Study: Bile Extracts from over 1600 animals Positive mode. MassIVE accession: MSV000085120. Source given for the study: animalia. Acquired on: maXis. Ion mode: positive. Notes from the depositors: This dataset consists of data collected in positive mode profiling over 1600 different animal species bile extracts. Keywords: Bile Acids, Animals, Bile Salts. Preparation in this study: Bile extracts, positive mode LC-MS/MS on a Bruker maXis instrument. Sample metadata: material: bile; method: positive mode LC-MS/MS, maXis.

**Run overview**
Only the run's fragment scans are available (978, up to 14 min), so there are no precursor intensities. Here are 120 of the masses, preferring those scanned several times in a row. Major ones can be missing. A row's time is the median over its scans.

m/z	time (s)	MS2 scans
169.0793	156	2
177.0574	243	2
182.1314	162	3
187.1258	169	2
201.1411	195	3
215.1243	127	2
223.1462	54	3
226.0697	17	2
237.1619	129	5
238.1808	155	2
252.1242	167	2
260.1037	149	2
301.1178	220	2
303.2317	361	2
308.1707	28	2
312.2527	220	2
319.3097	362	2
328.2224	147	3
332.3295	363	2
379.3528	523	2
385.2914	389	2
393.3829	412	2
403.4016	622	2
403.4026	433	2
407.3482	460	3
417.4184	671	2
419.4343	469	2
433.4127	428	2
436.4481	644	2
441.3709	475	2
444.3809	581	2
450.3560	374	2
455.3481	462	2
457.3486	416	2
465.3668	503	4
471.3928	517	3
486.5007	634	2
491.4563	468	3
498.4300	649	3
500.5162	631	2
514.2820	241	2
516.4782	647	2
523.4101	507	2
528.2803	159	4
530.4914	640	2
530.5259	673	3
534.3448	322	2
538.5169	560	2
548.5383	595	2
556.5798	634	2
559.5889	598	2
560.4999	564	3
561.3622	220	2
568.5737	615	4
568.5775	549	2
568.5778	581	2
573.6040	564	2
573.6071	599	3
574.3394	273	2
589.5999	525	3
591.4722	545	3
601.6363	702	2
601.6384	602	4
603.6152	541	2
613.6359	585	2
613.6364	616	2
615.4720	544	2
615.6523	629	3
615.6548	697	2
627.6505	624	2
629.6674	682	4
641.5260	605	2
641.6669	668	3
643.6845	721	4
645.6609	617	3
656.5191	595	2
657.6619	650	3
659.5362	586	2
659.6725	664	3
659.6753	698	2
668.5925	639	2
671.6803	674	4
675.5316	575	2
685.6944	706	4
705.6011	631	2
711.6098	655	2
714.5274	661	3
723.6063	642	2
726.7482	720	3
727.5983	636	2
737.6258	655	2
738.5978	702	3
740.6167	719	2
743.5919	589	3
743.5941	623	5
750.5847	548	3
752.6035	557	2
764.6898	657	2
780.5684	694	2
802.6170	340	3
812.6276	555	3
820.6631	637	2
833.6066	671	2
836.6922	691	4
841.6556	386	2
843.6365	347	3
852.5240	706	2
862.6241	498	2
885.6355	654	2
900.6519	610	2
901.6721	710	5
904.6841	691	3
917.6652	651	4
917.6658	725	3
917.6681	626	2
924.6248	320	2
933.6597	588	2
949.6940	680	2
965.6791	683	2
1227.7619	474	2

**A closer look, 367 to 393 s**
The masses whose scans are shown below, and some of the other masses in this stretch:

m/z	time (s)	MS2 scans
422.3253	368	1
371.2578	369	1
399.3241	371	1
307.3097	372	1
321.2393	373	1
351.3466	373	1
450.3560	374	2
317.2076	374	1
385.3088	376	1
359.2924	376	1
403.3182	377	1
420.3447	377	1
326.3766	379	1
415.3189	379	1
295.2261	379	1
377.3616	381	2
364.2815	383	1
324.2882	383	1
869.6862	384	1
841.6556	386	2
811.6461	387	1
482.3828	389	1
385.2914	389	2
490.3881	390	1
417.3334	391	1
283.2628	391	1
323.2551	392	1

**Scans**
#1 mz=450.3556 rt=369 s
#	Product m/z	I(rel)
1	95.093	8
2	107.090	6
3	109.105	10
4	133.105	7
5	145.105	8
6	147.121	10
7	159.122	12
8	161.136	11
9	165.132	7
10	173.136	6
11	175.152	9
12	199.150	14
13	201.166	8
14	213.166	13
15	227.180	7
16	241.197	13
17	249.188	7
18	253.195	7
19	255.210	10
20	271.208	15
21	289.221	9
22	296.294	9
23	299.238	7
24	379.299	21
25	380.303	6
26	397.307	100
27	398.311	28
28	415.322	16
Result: The ion is C27H48NO4+. A better scan would help confirm this.
Structure candidates for C27H44O4 [M+NH4]+, most likely first:
Calcitetrol, C=C1C(=CC=C2CCCC3(C)C2CCC3C(C)CCC(O)C(C)(C)O)CC(O)CC1O, p=0.18
1alpha,23S,25-trihydroxycholecalciferol, C=C1C(=CC=C2CCCC3(C)C2CCC3C(C)CC(O)CC(C)(C)O)CC(O)CC1O, p=0.04
something else, p=0.78
Peaks:
227.180 = C17H23+
241.197 = C18H25+
296.294 = C19H38NO+
379.299 = C27H39O+
397.307 = C27H41O2+ (loss of 2 H2O + NH3)
415.322 = C27H43O3+ (loss of H2O + NH3)

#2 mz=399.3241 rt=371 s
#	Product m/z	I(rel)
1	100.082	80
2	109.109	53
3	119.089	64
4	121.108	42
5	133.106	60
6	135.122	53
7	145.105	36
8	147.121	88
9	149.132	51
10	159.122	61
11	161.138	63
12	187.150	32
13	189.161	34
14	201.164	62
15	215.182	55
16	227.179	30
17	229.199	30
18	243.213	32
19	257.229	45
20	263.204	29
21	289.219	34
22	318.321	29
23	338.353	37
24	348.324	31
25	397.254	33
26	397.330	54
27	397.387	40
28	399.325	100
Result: Ion formula probably C27H43O2+. Some main peaks are unassigned, so the spectrum may be mixed.

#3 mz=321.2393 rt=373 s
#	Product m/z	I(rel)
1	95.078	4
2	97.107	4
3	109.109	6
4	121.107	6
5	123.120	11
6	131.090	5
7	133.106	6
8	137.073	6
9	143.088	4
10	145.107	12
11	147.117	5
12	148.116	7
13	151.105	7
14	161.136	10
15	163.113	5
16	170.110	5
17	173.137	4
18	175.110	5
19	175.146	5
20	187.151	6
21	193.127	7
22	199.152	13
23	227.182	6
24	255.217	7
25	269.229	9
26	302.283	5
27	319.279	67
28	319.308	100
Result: Ion formula probably C20H33O3+. A better scan would help confirm this.

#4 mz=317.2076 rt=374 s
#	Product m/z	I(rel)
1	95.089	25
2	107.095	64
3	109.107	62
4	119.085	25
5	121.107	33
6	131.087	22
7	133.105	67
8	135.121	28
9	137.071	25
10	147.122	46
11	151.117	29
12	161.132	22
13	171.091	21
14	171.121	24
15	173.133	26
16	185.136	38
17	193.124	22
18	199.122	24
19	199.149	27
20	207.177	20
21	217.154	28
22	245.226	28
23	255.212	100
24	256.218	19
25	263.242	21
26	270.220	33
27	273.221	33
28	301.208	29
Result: Ion formula probably C18H30NaO3+. Another ion of the same compound would help confirm this. Some main peaks are unassigned, so the spectrum may be mixed.

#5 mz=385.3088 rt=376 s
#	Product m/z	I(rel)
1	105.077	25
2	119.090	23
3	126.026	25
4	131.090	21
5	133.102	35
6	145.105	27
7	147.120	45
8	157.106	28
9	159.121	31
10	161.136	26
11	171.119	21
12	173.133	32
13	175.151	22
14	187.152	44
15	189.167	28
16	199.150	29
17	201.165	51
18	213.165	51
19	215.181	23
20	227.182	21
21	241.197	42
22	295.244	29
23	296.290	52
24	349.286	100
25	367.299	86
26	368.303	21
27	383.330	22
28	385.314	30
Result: The ion is C26H41O2+. Some main peaks are unassigned, so the spectrum may be mixed.

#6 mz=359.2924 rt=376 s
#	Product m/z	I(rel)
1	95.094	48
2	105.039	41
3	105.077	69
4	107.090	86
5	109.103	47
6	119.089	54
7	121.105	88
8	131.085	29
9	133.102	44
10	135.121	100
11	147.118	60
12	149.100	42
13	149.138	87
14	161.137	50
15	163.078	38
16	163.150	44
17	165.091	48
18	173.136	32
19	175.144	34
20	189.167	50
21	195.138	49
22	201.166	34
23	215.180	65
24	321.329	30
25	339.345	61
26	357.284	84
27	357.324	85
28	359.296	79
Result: The ion is C24H39O2+. Some main peaks are unassigned, so the spectrum may be mixed.

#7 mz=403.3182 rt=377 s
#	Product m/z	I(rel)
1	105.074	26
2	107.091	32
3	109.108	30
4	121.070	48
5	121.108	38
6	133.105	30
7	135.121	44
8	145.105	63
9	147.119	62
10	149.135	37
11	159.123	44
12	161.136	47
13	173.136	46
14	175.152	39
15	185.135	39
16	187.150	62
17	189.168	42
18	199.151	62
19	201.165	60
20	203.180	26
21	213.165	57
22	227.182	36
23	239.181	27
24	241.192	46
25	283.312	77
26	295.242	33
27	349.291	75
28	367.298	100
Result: The ion is C26H43O3+. Some main peaks are unassigned, so the spectrum may be mixed.

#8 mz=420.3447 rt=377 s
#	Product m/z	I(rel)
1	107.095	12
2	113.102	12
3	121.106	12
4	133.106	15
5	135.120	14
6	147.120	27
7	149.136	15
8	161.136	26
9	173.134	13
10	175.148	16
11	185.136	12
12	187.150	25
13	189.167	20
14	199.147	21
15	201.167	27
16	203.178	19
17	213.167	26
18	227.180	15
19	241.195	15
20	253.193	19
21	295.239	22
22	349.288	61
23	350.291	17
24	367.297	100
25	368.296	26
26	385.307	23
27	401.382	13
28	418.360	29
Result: Ion formula probably C26H46NO3+.

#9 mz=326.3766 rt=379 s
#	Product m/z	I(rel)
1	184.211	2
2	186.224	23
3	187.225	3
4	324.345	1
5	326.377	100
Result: The ion is C22H48N+. A better scan would help confirm this.

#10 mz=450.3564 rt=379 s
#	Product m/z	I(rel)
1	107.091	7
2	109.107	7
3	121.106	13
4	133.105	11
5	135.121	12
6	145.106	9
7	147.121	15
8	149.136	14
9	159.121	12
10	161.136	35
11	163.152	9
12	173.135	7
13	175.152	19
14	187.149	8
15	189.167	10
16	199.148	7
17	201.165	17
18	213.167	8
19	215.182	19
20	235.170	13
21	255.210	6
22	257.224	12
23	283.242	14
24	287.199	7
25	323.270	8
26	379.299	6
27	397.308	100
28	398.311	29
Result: Ion C27H48NO4+, likely [M+NH4]+ of C27H44O4; structure open. Some main peaks are unassigned, so the spectrum may be mixed.

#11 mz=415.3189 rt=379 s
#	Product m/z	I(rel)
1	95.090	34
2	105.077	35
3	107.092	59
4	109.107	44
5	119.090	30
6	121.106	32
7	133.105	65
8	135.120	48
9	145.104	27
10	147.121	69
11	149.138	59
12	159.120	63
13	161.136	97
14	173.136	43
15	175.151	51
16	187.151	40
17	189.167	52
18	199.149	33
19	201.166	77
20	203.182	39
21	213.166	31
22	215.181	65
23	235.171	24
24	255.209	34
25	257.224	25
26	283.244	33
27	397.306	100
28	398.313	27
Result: Ion C27H43O3+, likely [M+H]+ of C27H42O3; structure open. Some main peaks are unassigned, so the spectrum may be mixed.

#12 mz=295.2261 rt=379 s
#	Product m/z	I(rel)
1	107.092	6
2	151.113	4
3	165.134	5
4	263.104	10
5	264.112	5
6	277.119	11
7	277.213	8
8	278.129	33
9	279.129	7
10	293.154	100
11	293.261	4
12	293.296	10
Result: Ion formula probably C18H31O3+. Some main peaks are unassigned, so the spectrum may be mixed.

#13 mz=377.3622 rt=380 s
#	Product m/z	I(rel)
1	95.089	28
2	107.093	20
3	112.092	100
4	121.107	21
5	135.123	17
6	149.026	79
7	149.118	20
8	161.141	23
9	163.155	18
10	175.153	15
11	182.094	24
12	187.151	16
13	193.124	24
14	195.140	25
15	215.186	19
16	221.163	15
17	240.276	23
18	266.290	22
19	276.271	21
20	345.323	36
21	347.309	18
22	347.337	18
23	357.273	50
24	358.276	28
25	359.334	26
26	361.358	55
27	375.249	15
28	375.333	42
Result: By mass alone: 163.155 C6H19N4O+, 161.141 C6H17N4O+, 149.118 C7H17O3+. No confident formula. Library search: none.

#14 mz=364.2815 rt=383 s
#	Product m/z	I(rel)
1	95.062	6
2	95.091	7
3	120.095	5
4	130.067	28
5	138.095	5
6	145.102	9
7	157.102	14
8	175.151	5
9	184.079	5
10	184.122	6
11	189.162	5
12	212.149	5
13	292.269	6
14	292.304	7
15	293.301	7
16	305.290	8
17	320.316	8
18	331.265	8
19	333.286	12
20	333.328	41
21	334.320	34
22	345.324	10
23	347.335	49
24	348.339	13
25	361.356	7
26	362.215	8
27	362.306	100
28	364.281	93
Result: The ion is C20H39NNaO3+. Another ion of the same compound would help confirm this. Some main peaks are unassigned, so the spectrum may be mixed.

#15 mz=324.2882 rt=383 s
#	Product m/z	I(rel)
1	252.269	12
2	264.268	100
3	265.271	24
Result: Ion formula probably C20H38NO2+. A better scan would help confirm this.
Peaks:
252.269 = C17H34N+ (loss of C3H4O2)
264.268 = C18H34N+ (loss of C2H4O2)

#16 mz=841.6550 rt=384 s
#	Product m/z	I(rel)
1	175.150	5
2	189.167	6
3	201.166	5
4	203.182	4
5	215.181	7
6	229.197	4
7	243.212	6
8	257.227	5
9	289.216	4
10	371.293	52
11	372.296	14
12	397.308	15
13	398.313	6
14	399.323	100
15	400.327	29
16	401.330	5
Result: Ion formula probably C52H89O8+.
Peaks:
243.212 = C18H27+
257.227 = C19H29+
289.216 = C19H29O2+
371.293 = C25H39O2+
397.308 = C27H41O2+
399.323 = C27H43O2+

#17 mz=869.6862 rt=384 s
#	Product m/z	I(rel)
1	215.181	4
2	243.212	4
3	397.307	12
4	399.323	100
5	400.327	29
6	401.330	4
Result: Ion formula probably C54H93O8+.
Peaks:
243.212 = C18H27+
397.307 = C27H41O2+
399.323 = C27H43O2+

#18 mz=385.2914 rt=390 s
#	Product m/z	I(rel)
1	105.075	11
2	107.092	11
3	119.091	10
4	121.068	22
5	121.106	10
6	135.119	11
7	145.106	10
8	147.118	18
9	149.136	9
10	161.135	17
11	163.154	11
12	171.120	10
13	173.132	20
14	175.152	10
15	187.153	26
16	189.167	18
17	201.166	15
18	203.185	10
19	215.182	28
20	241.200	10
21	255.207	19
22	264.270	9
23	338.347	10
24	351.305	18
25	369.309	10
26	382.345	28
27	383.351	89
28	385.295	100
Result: Losses from the precursor: H2S to 351.305. By mass alone: 173.132 C13H17+. No confident formula. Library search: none.

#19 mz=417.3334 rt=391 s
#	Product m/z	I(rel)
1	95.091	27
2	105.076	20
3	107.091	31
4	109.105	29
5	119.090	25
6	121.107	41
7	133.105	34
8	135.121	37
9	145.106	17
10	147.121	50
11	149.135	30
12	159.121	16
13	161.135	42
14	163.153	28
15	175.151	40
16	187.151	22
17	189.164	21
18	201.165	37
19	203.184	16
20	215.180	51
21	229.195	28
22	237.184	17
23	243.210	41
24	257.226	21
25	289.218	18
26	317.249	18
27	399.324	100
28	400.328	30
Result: The ion is C27H45O3+. A better scan would help confirm this. Some main peaks are unassigned, so the spectrum may be mixed.

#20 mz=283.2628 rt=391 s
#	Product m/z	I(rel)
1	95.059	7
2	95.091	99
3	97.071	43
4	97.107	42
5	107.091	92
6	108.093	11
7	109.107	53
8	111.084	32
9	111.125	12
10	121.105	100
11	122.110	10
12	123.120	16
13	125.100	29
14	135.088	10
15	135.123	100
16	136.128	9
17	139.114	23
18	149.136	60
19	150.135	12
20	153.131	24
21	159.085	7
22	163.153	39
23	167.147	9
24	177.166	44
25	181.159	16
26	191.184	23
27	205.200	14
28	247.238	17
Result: The ion is C18H35O2+. A better scan would help confirm this. Some main peaks are unassigned, so the spectrum may be mixed.

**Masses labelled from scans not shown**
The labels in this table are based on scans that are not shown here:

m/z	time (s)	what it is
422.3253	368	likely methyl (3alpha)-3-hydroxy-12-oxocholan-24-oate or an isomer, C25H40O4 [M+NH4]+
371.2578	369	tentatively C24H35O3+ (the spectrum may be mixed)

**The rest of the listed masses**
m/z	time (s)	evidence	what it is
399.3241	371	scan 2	tentatively C27H43O2+ (the spectrum may be mixed)
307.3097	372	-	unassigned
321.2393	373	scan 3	tentatively C20H33O3+
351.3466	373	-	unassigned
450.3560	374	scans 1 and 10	probably C27H44O4 [M+NH4]+ (the spectrum may be mixed)
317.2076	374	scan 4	tentatively C18H30NaO3+ (the spectrum may be mixed)
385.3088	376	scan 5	probably C26H41O2+ (the spectrum may be mixed)
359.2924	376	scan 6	probably C24H39O2+ (the spectrum may be mixed)
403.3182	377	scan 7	probably C26H43O3+ (the spectrum may be mixed)
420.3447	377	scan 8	tentatively C26H46NO3+
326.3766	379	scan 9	probably C22H48N+
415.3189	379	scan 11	probably C27H42O3 [M+H]+ (the spectrum may be mixed)
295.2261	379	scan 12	tentatively C18H31O3+ (the spectrum may be mixed)
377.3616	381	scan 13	unassigned
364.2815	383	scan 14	probably C20H39NNaO3+ (the spectrum may be mixed)
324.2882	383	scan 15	tentatively C20H38NO2+
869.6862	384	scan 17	tentatively C54H93O8+
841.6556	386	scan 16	tentatively C52H89O8+
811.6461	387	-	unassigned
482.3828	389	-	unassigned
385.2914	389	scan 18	unassigned
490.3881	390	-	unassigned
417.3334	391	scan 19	probably C27H45O3+ (the spectrum may be mixed)
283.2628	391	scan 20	probably C18H35O2+ (the spectrum may be mixed)
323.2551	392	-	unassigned